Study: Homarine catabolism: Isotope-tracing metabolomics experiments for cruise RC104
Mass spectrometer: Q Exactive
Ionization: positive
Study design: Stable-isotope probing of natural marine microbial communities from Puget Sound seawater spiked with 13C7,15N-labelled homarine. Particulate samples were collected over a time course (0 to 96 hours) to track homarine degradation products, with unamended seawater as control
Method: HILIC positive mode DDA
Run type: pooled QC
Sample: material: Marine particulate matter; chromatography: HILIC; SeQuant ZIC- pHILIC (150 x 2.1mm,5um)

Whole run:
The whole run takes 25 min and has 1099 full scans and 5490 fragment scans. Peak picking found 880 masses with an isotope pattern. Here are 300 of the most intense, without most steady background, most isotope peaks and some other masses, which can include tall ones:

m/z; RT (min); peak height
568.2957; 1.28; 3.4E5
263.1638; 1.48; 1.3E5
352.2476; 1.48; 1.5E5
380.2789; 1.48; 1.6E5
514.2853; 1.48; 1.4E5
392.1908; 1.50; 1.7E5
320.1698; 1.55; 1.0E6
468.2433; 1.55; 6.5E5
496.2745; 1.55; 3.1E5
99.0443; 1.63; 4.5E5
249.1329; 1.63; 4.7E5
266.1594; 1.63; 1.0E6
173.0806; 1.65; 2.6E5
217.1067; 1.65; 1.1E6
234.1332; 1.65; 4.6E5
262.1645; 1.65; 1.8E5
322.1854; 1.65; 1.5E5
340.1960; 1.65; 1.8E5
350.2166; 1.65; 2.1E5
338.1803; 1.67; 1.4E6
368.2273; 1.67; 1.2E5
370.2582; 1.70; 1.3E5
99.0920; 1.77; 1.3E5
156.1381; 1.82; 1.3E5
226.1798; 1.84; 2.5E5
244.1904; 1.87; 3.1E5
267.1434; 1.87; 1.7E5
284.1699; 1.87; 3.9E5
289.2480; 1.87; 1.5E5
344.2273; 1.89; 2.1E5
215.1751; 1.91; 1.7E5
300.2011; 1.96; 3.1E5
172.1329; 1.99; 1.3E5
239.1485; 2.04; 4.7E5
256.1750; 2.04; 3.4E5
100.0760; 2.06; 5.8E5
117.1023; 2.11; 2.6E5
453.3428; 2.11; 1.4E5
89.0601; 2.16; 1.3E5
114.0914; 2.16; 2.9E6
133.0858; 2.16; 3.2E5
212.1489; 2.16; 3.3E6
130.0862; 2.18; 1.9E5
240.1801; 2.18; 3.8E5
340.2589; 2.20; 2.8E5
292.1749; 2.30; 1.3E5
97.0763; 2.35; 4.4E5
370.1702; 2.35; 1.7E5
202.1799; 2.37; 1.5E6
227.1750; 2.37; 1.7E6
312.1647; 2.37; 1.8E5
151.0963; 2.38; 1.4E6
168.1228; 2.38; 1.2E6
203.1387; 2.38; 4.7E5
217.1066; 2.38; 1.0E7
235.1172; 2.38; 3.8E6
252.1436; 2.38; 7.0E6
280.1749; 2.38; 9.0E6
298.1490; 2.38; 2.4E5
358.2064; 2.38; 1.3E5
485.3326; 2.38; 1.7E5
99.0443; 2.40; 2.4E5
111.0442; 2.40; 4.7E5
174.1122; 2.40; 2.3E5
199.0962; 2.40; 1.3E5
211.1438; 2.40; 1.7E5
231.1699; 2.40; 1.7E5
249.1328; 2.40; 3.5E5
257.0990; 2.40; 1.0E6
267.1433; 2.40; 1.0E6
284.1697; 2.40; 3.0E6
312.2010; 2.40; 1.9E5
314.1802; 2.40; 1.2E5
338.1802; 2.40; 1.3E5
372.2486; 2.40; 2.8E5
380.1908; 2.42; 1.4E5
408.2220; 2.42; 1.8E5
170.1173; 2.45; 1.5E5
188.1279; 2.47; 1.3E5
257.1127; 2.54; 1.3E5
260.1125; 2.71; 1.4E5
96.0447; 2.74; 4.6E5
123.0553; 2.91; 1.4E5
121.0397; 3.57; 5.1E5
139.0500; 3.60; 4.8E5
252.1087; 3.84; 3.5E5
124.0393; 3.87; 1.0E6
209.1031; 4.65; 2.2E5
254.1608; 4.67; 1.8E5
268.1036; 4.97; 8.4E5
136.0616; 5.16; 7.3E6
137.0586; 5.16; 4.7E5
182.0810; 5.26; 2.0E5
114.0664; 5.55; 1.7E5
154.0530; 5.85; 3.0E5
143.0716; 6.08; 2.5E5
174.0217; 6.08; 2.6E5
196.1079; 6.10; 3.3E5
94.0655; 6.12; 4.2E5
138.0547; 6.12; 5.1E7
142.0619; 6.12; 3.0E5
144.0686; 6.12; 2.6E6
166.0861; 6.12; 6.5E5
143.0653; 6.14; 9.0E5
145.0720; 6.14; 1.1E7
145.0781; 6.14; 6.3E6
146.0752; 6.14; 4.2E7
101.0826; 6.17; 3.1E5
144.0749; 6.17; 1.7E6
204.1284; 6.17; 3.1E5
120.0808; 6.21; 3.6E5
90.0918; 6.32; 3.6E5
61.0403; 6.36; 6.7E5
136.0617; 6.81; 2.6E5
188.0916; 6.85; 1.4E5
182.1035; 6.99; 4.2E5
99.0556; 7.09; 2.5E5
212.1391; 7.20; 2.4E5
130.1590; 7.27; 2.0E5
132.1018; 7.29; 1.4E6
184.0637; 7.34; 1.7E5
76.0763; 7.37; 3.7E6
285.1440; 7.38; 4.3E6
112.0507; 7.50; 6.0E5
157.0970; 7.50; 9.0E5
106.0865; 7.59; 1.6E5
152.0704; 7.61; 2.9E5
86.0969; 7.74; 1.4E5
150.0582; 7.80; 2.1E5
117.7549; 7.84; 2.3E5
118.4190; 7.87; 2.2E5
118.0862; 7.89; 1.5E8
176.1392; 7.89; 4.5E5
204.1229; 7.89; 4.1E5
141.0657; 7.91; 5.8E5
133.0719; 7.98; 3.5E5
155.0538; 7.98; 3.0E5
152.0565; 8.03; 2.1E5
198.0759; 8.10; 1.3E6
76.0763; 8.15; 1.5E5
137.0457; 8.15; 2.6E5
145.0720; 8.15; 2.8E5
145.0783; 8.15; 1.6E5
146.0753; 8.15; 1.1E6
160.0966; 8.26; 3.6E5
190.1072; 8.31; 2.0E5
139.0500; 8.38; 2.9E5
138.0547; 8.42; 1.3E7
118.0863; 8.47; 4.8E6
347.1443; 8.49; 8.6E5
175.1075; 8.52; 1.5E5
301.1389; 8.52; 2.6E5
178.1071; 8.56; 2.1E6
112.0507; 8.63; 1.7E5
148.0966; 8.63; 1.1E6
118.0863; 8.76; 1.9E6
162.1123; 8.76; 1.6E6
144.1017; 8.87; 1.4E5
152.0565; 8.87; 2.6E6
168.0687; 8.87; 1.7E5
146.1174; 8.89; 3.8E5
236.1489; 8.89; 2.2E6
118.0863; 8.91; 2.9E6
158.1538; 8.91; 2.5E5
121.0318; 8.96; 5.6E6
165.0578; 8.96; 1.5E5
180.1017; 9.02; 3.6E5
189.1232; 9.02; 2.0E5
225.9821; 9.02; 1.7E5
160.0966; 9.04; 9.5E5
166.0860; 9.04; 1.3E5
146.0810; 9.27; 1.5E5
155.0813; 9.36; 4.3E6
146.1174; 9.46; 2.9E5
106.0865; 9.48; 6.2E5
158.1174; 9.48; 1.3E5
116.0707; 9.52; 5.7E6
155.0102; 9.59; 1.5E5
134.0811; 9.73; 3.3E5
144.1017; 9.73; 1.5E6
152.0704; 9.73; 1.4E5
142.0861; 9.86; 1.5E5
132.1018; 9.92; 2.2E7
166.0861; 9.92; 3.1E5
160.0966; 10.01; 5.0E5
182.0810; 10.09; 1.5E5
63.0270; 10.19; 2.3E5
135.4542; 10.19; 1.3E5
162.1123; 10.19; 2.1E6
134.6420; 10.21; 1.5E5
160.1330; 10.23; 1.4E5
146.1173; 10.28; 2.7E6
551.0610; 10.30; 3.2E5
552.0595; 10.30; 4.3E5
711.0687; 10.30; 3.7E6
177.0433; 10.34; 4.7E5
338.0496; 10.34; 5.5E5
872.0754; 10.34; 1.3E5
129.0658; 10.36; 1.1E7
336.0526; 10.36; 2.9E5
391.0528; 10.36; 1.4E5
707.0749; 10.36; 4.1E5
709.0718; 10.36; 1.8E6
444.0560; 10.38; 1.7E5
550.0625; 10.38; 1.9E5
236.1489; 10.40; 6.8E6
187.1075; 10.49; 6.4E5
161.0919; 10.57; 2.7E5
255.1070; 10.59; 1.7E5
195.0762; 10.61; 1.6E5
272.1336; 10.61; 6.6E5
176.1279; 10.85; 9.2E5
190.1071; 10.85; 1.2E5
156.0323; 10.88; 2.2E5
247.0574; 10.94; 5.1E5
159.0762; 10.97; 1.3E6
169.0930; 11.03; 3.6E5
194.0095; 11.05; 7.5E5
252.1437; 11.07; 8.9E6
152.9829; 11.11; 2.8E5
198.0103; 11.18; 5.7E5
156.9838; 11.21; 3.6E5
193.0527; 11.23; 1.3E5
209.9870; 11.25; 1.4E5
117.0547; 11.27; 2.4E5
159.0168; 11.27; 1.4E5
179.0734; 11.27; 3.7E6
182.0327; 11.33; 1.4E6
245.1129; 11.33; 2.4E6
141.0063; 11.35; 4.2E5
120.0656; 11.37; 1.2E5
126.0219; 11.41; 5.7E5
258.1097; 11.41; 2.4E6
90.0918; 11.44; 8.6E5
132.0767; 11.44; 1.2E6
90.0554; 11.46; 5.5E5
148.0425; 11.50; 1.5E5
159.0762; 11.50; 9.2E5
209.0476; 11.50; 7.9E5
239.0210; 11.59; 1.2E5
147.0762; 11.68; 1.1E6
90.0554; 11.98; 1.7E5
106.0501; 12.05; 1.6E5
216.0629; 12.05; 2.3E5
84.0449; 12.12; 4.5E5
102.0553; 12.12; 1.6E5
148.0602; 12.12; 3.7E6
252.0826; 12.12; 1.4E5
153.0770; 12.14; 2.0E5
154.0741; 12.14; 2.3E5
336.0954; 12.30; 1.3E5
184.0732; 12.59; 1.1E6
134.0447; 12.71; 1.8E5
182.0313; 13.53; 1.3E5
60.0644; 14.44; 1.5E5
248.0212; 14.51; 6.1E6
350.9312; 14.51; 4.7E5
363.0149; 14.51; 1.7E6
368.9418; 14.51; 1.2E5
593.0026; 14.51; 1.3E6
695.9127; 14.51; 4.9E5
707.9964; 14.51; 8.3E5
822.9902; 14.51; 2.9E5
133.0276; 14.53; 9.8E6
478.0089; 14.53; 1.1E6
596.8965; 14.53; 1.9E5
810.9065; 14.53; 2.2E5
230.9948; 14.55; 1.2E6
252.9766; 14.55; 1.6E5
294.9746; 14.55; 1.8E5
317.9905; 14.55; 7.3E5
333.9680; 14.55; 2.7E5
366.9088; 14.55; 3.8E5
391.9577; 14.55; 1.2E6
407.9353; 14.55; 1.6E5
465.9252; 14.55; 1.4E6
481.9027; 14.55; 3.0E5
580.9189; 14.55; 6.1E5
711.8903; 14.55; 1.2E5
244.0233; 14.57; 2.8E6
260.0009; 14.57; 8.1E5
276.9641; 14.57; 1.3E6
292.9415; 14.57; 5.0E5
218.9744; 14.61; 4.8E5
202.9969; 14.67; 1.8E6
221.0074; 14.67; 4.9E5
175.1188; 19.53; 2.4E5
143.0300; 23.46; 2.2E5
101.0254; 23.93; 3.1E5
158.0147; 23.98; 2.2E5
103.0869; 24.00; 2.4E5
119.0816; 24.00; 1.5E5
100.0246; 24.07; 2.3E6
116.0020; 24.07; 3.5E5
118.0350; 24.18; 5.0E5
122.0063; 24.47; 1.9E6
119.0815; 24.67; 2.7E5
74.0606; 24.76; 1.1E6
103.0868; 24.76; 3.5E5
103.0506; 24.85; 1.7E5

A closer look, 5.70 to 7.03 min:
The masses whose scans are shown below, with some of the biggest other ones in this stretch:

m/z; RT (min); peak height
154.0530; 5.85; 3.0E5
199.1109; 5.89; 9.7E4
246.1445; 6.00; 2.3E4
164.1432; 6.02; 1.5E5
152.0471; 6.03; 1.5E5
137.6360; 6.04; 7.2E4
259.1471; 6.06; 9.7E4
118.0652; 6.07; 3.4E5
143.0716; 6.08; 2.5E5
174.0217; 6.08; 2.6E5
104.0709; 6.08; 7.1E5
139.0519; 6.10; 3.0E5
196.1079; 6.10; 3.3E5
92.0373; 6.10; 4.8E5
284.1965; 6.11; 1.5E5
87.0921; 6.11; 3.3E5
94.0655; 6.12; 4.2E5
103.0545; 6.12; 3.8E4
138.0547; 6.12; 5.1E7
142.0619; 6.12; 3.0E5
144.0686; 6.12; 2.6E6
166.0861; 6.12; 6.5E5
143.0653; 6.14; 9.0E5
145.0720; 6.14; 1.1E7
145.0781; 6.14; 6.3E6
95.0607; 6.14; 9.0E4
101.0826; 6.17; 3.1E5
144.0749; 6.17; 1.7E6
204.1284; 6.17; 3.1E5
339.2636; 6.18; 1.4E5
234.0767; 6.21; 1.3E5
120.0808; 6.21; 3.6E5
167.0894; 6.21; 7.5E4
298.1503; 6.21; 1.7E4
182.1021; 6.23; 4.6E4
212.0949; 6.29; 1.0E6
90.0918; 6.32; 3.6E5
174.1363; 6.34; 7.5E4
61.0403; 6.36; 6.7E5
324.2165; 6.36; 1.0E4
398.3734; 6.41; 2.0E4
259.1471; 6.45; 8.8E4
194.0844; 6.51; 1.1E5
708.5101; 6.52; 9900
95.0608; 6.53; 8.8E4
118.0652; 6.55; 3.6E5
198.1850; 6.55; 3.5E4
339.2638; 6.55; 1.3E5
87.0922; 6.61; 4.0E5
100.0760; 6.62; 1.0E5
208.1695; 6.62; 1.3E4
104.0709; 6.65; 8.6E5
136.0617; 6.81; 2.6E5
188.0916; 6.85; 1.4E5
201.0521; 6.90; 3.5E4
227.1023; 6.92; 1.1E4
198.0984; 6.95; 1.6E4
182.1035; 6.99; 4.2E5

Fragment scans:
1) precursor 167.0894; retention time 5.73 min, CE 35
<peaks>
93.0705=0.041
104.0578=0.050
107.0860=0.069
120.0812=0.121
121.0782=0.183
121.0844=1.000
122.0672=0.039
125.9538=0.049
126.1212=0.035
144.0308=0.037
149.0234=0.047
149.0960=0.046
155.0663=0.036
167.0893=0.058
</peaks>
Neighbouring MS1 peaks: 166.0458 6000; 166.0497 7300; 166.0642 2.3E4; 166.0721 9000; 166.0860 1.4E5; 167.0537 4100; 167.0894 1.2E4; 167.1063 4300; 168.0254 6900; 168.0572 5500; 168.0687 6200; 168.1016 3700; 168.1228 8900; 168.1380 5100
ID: The ion is C9H12NO2+. What was isolated is the M+1 isotope of that ion.

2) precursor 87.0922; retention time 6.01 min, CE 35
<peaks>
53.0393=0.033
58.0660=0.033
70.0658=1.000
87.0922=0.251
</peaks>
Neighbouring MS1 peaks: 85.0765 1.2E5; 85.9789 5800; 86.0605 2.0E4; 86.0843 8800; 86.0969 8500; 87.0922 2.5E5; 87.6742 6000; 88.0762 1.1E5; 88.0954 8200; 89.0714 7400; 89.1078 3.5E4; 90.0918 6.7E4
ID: C4H11N2+; most likely C4H10N2 as [M+H]+. No structure assigned. Confidence 0.87.
Fragment ions:
- 87.0922 C4H11N2+ precursor
- 70.0658 C4H8N+

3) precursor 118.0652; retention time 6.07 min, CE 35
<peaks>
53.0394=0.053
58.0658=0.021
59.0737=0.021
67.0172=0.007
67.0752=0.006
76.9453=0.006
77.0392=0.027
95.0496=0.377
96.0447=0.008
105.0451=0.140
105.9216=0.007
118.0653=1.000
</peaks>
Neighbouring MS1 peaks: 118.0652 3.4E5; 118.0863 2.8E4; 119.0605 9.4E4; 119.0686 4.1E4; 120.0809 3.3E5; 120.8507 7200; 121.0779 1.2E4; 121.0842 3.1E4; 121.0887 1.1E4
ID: Tentative composition C8H8N+.

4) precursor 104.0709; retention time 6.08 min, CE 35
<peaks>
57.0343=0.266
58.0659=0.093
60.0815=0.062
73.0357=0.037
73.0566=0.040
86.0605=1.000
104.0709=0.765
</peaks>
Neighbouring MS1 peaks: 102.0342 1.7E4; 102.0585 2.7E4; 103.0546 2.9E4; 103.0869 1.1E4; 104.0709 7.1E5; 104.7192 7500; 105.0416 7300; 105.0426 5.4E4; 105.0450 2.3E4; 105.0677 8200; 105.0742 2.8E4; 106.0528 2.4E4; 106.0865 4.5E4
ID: [M+H]+ of C4H9NO2, probably 3-aminoisobutanoic acid, CC(CN)C(=O)O. Confidence 0.80.
Chance of each structure for C4H9NO2 [M+H]+:
- 3-aminoisobutanoic acid, CC(CN)C(=O)O, p=0.80
- something else, p=0.20
Fragment ions:
- 104.0709 C4H10NO2+ precursor
- 86.0605 C4H8NO+
- 60.0815 C3H10N+
- 58.0659 C3H8N+
- 57.0343 C3H5O+

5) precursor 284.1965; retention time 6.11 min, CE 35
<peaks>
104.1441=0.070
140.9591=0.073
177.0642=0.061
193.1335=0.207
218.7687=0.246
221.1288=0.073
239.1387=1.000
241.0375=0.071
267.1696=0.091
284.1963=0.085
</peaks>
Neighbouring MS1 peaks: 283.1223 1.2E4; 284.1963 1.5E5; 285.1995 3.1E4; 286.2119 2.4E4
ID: Tentative composition C14H26N3O3+. Confidence 0.86.
Fragment ions:
- 284.1963 C14H26N3O3+ precursor
- 239.1387 C12H19N2O3+
- 221.1288 C12H17N2O2+
- 193.1335 C11H17N2O+

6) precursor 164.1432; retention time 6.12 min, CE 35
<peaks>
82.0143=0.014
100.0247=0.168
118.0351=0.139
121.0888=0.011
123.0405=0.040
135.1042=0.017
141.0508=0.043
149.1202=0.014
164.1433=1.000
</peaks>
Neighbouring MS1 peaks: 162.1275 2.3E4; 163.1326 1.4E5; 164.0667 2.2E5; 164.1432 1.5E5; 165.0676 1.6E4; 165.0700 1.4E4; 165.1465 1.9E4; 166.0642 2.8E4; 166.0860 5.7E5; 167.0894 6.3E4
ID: Tentative composition C11H18N+. This spectrum alone may not be enough to confirm it. The spectrum may be mixed.

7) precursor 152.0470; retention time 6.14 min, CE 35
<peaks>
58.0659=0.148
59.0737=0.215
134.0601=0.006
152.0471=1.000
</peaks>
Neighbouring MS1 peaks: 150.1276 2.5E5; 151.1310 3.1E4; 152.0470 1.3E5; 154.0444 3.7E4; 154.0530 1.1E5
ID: [M+K]+ of C6H11NO; best candidate, uncertain: Caprolactam, OC1=NCCCCC1. Another ion of the same compound would help confirm this. Confidence 0.67.
Fragment ions:
- 152.0471 C6H11KNO+ precursor
- 58.0659 C3H8N+

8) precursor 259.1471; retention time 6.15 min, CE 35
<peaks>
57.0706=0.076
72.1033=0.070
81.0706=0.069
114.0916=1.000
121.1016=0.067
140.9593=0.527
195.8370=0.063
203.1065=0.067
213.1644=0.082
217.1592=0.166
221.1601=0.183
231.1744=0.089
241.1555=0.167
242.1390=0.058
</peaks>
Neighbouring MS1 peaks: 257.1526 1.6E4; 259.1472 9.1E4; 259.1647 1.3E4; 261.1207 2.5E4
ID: Low-mass fragments fit 121.1016 C9H13+, 114.0916 C6H12NO+, 81.0706 C6H9+. Formula: undetermined. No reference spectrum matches.

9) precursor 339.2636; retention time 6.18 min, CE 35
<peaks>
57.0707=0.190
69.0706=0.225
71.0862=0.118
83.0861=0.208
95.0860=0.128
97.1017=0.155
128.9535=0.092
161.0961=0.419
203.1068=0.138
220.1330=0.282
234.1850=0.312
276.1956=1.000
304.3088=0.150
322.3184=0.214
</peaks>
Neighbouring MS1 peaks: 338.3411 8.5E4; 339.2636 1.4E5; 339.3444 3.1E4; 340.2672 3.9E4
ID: Ranked ion formulas (unconfirmed): C19H35N2O3+ 0.63. The first would be C19H34N2O3 as [M+H]+. Under C19H35N2O3+: fragment formulas: 276.1956 C17H26NO2+, 234.1850 C15H24NO+, 161.0961 C11H13O+, 97.1017 C7H13+, 95.0860 C7H11+, 83.0861 C6H11+, 71.0862 C5H11+, 69.0706 C5H9+, 57.0707 C4H9+. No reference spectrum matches.

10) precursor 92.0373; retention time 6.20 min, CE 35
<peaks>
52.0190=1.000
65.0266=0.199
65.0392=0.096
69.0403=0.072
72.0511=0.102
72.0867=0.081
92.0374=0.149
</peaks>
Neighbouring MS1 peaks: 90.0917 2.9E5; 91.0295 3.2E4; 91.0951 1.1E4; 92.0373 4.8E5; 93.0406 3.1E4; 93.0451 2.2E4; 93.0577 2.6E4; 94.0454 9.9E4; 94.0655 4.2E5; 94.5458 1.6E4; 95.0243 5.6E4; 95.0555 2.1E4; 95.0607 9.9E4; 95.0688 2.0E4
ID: Precursor loses HCN to 65.0266. Formula: undetermined. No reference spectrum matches.

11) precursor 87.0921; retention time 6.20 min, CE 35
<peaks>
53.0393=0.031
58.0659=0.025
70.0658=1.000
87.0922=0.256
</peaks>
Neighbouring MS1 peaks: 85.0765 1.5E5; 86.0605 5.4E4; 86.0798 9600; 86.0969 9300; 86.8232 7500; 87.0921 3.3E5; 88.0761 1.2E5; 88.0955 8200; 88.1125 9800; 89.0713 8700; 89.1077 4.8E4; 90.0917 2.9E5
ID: C4H11N2+; most likely C4H10N2 as [M+H]+. No structure assigned. Confidence 0.85.
Chance of each structure for C4H10N2 [M+H]+:
- 2-methylprop-1-ene-1,1-diamine, CC(C)=C(N)N, p=0.11
- 1-imino-2-methylpropan-2-amine, CC(C)(N)C=N, p=0.04
- but-3-ene-1,1-diamine, C=CCC(N)N, p=0.04
- 2-(methylideneamino)propan-2-amine, C=NC(C)(C)N, p=0.04
- pyrrolidin-3-amine, NC1CCNC1, p=0.03
- something else, p=0.74
Fragment ions:
- 87.0922 C4H11N2+ precursor
- 70.0658 C4H8N+

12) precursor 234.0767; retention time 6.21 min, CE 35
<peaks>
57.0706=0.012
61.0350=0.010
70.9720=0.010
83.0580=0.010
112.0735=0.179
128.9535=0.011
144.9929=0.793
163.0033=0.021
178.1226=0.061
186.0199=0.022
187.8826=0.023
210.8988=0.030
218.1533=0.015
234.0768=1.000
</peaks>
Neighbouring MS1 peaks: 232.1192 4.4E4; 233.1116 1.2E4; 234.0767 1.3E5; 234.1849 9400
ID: [M+Na]+ of C7H17NO4S; best candidate, uncertain: C[N+](C)(CCO)CCCS(=O)(=O)[O-]. Confidence 0.54. Class: Organic sulfonic acids and derivatives.
Chance of each structure for C7H17NO4S [M+Na]+:
- C[N+](C)(CCO)CCCS(=O)(=O)[O-], p=0.54
- something else, p=0.46
Fragment ions:
- 234.0768 C7H17NNaO4S+ precursor
- 144.9929 C3H6NaO3S+
- 112.0735 C4H11NNaO+

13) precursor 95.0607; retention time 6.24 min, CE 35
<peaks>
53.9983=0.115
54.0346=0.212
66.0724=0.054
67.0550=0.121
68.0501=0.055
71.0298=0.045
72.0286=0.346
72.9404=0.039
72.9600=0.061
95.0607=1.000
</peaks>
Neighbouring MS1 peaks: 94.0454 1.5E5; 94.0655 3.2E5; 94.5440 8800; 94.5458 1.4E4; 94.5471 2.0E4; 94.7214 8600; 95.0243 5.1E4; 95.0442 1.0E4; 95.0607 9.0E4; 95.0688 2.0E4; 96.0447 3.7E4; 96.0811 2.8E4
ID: Low-mass fragments fit 68.0501 C4H6N+. Formula: undetermined. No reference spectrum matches. The spectrum may be mixed.

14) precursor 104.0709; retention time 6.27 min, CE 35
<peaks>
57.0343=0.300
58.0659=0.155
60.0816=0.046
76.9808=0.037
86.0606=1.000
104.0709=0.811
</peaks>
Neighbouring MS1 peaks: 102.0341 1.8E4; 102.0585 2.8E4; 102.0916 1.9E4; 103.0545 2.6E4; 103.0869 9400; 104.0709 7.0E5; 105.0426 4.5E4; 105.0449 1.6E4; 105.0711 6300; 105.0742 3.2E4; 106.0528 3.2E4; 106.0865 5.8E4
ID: [M+H]+ of C4H9NO2, probably 3-aminoisobutanoic acid, CC(CN)C(=O)O. Confidence 0.80.
Chance of each structure for C4H9NO2 [M+H]+:
- 3-aminoisobutanoic acid, CC(CN)C(=O)O, p=0.80
- something else, p=0.20
Fragment ions:
- 104.0709 C4H10NO2+ precursor
- 86.0606 C4H8NO+
- 60.0816 C3H10N+
- 58.0659 C3H8N+
- 57.0343 C3H5O+

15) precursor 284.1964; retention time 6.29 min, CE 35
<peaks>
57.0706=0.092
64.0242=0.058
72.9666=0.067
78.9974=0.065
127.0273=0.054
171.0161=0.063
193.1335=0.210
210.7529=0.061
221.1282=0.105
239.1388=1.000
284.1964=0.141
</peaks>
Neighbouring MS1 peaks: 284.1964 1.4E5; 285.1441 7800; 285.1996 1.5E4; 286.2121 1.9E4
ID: Tentative composition C14H26N3O3+. Confidence 0.86.
Fragment ions:
- 284.1964 C14H26N3O3+ precursor
- 239.1388 C12H19N2O3+
- 221.1282 C12H17N2O2+
- 193.1335 C11H17N2O+
- 57.0706 C4H9+

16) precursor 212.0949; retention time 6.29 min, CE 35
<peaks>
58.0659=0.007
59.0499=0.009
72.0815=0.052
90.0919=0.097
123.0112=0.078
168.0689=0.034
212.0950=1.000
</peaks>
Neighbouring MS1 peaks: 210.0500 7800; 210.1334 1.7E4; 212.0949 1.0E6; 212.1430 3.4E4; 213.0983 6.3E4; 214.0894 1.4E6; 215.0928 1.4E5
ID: The ion is C7H18NO4S+. Confidence 1.00. Class: Organic sulfonic acids and derivatives.
Fragment ions:
- 212.0950 C7H18NO4S+ precursor
- 168.0689 C5H14NO3S+
- 123.0112 C3H7O3S+
- 90.0919 C4H12NO+
- 72.0815 C4H10N+
- 59.0499 C3H7O+
- 58.0659 C3H8N+

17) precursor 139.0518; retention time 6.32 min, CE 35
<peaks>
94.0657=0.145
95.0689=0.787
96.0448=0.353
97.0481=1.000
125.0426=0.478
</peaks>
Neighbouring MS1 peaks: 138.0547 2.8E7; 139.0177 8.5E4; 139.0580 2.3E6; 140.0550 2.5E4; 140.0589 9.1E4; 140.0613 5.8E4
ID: Low-mass fragments fit 96.0448 C5H6NO+. Formula: undetermined. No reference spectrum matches. The spectrum may be mixed.

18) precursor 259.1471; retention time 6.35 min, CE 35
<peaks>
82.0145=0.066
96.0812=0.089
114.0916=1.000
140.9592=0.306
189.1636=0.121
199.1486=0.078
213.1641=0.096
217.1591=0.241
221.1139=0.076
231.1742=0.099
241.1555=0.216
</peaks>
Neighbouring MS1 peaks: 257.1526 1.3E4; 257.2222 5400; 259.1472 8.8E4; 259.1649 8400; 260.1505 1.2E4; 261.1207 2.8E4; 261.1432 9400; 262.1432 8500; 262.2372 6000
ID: Low-mass fragments fit 114.0916 C6H12NO+, 96.0812 C6H10N+. Formula: undetermined. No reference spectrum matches.

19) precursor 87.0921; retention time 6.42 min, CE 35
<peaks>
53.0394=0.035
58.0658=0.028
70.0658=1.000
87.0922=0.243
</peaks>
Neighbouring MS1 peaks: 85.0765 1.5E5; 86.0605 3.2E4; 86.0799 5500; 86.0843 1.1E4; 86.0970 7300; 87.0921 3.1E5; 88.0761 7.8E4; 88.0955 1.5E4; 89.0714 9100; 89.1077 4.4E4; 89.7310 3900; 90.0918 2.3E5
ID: C4H11N2+; most likely C4H10N2 as [M+H]+. No structure assigned. Confidence 0.85.
Chance of each structure for C4H10N2 [M+H]+:
- 2-methylprop-1-ene-1,1-diamine, CC(C)=C(N)N, p=0.11
- 1-imino-2-methylpropan-2-amine, CC(C)(N)C=N, p=0.04
- but-3-ene-1,1-diamine, C=CCC(N)N, p=0.04
- 2-(methylideneamino)propan-2-amine, C=NC(C)(C)N, p=0.04
- pyrrolidin-3-amine, NC1CCNC1, p=0.03
- something else, p=0.74
Fragment ions:
- 87.0922 C4H11N2+ precursor
- 70.0658 C4H8N+

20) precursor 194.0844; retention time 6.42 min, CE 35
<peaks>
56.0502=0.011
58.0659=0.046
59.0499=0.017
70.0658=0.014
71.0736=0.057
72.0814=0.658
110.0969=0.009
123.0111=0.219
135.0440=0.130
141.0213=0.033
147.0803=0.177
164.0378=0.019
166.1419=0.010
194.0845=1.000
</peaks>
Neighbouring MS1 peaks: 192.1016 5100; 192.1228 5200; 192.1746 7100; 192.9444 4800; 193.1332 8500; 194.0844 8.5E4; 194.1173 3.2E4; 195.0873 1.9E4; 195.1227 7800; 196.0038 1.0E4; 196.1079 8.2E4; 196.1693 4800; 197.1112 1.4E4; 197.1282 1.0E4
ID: Low-mass fragments fit 72.0814 C4H10N+. Formula: undetermined. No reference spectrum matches.

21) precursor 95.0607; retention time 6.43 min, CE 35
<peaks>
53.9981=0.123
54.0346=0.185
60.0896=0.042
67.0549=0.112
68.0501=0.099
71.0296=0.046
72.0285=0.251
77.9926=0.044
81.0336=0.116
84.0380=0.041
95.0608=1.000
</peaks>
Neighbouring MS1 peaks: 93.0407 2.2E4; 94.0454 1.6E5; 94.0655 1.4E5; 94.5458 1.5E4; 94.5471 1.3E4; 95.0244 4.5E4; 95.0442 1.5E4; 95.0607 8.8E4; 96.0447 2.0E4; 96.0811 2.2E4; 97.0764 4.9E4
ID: Precursor loses HCN to 68.0501. Low-mass fragments fit 68.0501 C4H6N+, 67.0549 C5H7+. Formula: undetermined. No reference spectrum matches.

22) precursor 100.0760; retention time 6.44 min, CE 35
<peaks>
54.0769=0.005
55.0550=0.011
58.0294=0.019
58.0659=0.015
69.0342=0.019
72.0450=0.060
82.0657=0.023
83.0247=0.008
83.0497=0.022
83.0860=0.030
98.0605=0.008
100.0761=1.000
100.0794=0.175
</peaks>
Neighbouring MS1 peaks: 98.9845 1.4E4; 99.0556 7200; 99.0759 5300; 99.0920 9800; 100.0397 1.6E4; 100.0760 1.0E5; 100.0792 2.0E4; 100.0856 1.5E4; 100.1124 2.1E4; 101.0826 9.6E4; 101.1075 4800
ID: Precursor loses NH3 to 83.0497, H2O to 82.0657, C2H4 to 72.0450, C3H6 to 58.0294. Low-mass fragments fit 98.0605 C5H8NO+, 83.0497 C5H7O+, 82.0657 C5H8N+, 72.0450 C3H6NO+, 69.0342 C4H5O+. Formula: undetermined. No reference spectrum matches.

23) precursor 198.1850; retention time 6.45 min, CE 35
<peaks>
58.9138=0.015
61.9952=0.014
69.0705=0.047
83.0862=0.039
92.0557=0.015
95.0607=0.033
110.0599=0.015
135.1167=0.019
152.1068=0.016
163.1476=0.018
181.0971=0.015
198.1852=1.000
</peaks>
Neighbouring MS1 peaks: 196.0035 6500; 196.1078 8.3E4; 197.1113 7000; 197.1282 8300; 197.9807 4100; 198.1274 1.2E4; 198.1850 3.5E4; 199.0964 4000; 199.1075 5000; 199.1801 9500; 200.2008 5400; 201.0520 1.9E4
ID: The ion is C12H24NO+.

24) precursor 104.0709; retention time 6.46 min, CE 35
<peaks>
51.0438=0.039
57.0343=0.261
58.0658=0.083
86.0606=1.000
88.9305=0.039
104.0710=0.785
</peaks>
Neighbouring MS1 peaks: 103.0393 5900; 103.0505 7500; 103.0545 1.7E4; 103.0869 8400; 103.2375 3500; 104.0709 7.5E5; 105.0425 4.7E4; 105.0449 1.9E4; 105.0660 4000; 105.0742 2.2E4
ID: [M+H]+ of C4H9NO2, probably 3-aminoisobutanoic acid, CC(CN)C(=O)O. Confidence 0.80.
Chance of each structure for C4H9NO2 [M+H]+:
- 3-aminoisobutanoic acid, CC(CN)C(=O)O, p=0.80
- something else, p=0.20
Fragment ions:
- 104.0710 C4H10NO2+ precursor
- 86.0606 C4H8NO+
- 58.0658 C3H8N+
- 57.0343 C3H5O+

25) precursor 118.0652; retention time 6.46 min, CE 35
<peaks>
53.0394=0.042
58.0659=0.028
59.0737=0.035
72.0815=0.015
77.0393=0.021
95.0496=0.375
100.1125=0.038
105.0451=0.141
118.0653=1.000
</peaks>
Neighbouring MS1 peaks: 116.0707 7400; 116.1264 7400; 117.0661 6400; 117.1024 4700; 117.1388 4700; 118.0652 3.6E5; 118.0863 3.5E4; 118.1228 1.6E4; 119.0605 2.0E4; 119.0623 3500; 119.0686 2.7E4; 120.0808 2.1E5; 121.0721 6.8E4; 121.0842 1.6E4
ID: Tentative composition C8H8N+.

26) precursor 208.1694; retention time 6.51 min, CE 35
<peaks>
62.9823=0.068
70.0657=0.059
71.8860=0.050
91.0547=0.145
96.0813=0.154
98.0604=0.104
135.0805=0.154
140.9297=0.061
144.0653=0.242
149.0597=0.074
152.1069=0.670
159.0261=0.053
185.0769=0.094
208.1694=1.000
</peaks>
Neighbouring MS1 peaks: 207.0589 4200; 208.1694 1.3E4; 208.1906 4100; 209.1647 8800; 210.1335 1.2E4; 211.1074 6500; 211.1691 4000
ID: The ion is C13H22NO+. A better scan would help confirm this. Confidence 0.92.
Chance of each structure for C13H21NO [M+H]+:
- 4-[2-(tert-butylamino)ethyl]-2-methylphenol, Cc1cc(CCNC(C)(C)C)ccc1O, p=0.13
- 4-[3-(tert-butylamino)propyl]phenol, CC(C)(C)NCCCc1ccc(O)cc1, p=0.03
- something else, p=0.84
Fragment ions:
- 208.1694 C13H22NO+ precursor
- 152.1069 C9H14NO+
- 135.0805 C9H11O+
- 98.0604 C5H8NO+
- 96.0813 C6H10N+
- 91.0547 C7H7+
- 70.0657 C4H8N+

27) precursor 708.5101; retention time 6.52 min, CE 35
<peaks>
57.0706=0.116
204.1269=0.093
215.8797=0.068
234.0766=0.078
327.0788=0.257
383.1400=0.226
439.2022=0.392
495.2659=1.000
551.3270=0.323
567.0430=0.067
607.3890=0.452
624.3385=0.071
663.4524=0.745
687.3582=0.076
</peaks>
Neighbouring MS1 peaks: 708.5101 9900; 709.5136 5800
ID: Ranked ion formulas (unconfirmed): C37H76NO7P2+ 0.13. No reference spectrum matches.

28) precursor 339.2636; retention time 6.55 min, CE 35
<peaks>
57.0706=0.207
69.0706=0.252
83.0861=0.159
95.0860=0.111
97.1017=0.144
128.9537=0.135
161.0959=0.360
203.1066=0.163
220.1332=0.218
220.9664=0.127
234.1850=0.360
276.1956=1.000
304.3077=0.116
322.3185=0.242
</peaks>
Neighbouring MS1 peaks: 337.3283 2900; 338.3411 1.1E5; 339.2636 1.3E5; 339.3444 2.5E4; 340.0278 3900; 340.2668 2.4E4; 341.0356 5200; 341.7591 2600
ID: Ranked ion formulas (unconfirmed): C19H35N2O3+ 0.57. The first would be C19H34N2O3 as [M+H]+. Under C19H35N2O3+: assigned ions: 276.1956 C17H26NO2+, 234.1850 C15H24NO+, 161.0959 C11H13O+, 97.1017 C7H13+, 95.0860 C7H11+, 83.0861 C6H11+, 69.0706 C5H9+, 57.0706 C4H9+. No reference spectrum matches.

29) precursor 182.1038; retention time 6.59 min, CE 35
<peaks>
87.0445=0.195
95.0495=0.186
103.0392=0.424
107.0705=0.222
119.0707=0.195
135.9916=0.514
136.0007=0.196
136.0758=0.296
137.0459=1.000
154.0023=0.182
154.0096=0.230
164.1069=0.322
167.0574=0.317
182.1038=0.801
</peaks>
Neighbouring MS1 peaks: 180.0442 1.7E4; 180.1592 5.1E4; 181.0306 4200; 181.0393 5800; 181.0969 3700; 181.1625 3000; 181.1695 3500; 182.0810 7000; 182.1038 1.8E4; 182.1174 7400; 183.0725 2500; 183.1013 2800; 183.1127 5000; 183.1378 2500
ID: Tentative composition C7H12N5O+. A better scan would help confirm this.

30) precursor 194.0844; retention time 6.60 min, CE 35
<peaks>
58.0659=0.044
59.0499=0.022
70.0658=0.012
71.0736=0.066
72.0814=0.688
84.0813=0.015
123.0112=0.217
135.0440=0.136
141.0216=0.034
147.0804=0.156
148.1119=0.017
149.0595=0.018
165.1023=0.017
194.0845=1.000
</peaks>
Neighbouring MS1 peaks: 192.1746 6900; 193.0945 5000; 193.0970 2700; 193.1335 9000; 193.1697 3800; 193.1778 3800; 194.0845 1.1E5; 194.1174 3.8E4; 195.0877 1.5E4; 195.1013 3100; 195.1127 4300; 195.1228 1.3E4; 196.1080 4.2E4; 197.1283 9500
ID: Tentative composition C7H16NO3S+. Confidence 0.77.
Fragment ions:
- 194.0845 C7H16NO3S+ precursor
- 123.0112 C3H7O3S+
- 72.0814 C4H10N+
- 58.0659 C3H8N+

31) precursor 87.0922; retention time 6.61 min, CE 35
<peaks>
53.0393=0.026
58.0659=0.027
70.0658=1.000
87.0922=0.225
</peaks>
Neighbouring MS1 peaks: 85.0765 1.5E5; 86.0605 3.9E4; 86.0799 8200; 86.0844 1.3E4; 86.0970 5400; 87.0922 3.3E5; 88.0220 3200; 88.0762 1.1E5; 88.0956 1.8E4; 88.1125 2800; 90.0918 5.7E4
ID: C4H11N2+; most likely C4H10N2 as [M+H]+. No structure assigned. Confidence 0.85.
Chance of each structure for C4H10N2 [M+H]+:
- 2-methylprop-1-ene-1,1-diamine, CC(C)=C(N)N, p=0.11
- 1-imino-2-methylpropan-2-amine, CC(C)(N)C=N, p=0.04
- but-3-ene-1,1-diamine, C=CCC(N)N, p=0.04
- 2-(methylideneamino)propan-2-amine, C=NC(C)(C)N, p=0.04
- pyrrolidin-3-amine, NC1CCNC1, p=0.03
- something else, p=0.74
Fragment ions:
- 87.0922 C4H11N2+ precursor
- 70.0658 C4H8N+

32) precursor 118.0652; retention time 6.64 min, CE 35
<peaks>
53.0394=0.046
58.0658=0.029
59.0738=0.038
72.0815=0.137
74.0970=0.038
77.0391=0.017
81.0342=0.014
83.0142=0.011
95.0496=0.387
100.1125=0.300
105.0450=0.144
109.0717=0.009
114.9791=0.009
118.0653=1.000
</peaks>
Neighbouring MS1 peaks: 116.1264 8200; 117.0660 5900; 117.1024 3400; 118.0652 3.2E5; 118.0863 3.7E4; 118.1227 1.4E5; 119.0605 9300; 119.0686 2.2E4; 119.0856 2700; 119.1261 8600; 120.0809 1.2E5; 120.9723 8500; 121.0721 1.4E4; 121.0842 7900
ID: The ion is C8H8N+.

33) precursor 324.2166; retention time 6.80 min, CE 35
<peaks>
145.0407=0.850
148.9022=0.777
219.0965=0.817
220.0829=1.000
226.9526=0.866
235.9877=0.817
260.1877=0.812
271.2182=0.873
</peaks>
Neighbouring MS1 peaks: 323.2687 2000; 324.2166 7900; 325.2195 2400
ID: Tentative composition C18H30NO4+.

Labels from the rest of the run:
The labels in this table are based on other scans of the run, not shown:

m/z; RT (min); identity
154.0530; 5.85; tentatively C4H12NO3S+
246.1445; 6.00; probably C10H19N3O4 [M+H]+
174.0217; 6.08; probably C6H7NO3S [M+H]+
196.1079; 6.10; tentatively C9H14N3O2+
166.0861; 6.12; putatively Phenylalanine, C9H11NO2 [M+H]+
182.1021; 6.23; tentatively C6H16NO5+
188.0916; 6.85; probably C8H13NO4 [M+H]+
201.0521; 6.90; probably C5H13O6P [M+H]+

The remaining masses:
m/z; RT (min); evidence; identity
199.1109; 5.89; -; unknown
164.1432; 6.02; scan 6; tentatively C11H18N+ (the spectrum may be mixed)
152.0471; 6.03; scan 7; tentatively Caprolactam, C6H11NO [M+K]+, usually a lab contaminant
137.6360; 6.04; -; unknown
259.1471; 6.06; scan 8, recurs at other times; unknown (perhaps background, or a peak's tail)
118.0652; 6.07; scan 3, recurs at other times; tentatively C8H8N+ (perhaps background, or a peak's tail)
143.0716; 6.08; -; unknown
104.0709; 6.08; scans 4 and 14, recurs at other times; likely 3-aminoisobutanoic acid, C4H9NO2 [M+H]+ (perhaps background, or a peak's tail)
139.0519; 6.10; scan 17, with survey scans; probably an isotope peak of 138.0547
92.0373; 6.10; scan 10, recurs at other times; unknown (perhaps background, or a peak's tail)
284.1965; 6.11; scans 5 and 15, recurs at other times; tentatively C14H26N3O3+ (perhaps background, or a peak's tail)
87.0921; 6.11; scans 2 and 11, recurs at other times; probably C4H10N2 [M+H]+ (perhaps background, or a peak's tail)
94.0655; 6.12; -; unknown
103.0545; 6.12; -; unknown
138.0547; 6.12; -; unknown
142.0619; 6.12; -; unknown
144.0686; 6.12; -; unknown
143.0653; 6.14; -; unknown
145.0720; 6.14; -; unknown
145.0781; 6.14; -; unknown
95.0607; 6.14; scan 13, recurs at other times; unknown (perhaps background, or a peak's tail)
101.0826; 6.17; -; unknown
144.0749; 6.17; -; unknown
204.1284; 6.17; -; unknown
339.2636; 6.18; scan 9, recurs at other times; unknown (perhaps background, or a peak's tail)
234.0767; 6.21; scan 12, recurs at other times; tentatively C[N+](C)(CCO)CCCS(=O)(=O)[O-], C7H17NO4S [M+Na]+, usually a lab contaminant (perhaps background, or a peak's tail)
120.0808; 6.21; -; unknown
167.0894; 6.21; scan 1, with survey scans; probably an isotope peak of 166.0861
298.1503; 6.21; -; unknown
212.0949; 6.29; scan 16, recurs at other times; C7H18NO4S+ (perhaps background, or a peak's tail)
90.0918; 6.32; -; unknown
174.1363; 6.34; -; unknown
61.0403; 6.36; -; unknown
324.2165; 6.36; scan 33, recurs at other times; tentatively C18H30NO4+ (perhaps background, or a peak's tail)
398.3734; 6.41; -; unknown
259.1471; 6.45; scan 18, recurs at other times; unknown (perhaps background, or a peak's tail)
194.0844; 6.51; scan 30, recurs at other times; tentatively C7H16NO3S+ (perhaps background, or a peak's tail)
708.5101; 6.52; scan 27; unknown
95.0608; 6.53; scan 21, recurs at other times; unknown (perhaps background, or a peak's tail)
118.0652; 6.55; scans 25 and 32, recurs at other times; tentatively C8H8N+ (perhaps background, or a peak's tail)
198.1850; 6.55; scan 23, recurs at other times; probably C12H24NO+ (perhaps background, or a peak's tail)
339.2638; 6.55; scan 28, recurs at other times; unknown (perhaps background, or a peak's tail)
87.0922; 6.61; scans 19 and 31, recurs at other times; probably C4H10N2 [M+H]+ (perhaps background, or a peak's tail)
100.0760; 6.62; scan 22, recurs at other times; unknown (perhaps background, or a peak's tail)
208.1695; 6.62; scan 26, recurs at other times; probably C13H22NO+ (perhaps background, or a peak's tail)
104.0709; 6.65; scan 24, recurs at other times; likely 3-aminoisobutanoic acid, C4H9NO2 [M+H]+ (perhaps background, or a peak's tail)
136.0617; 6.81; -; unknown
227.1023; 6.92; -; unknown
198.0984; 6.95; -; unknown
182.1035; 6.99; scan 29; tentatively C7H12N5O+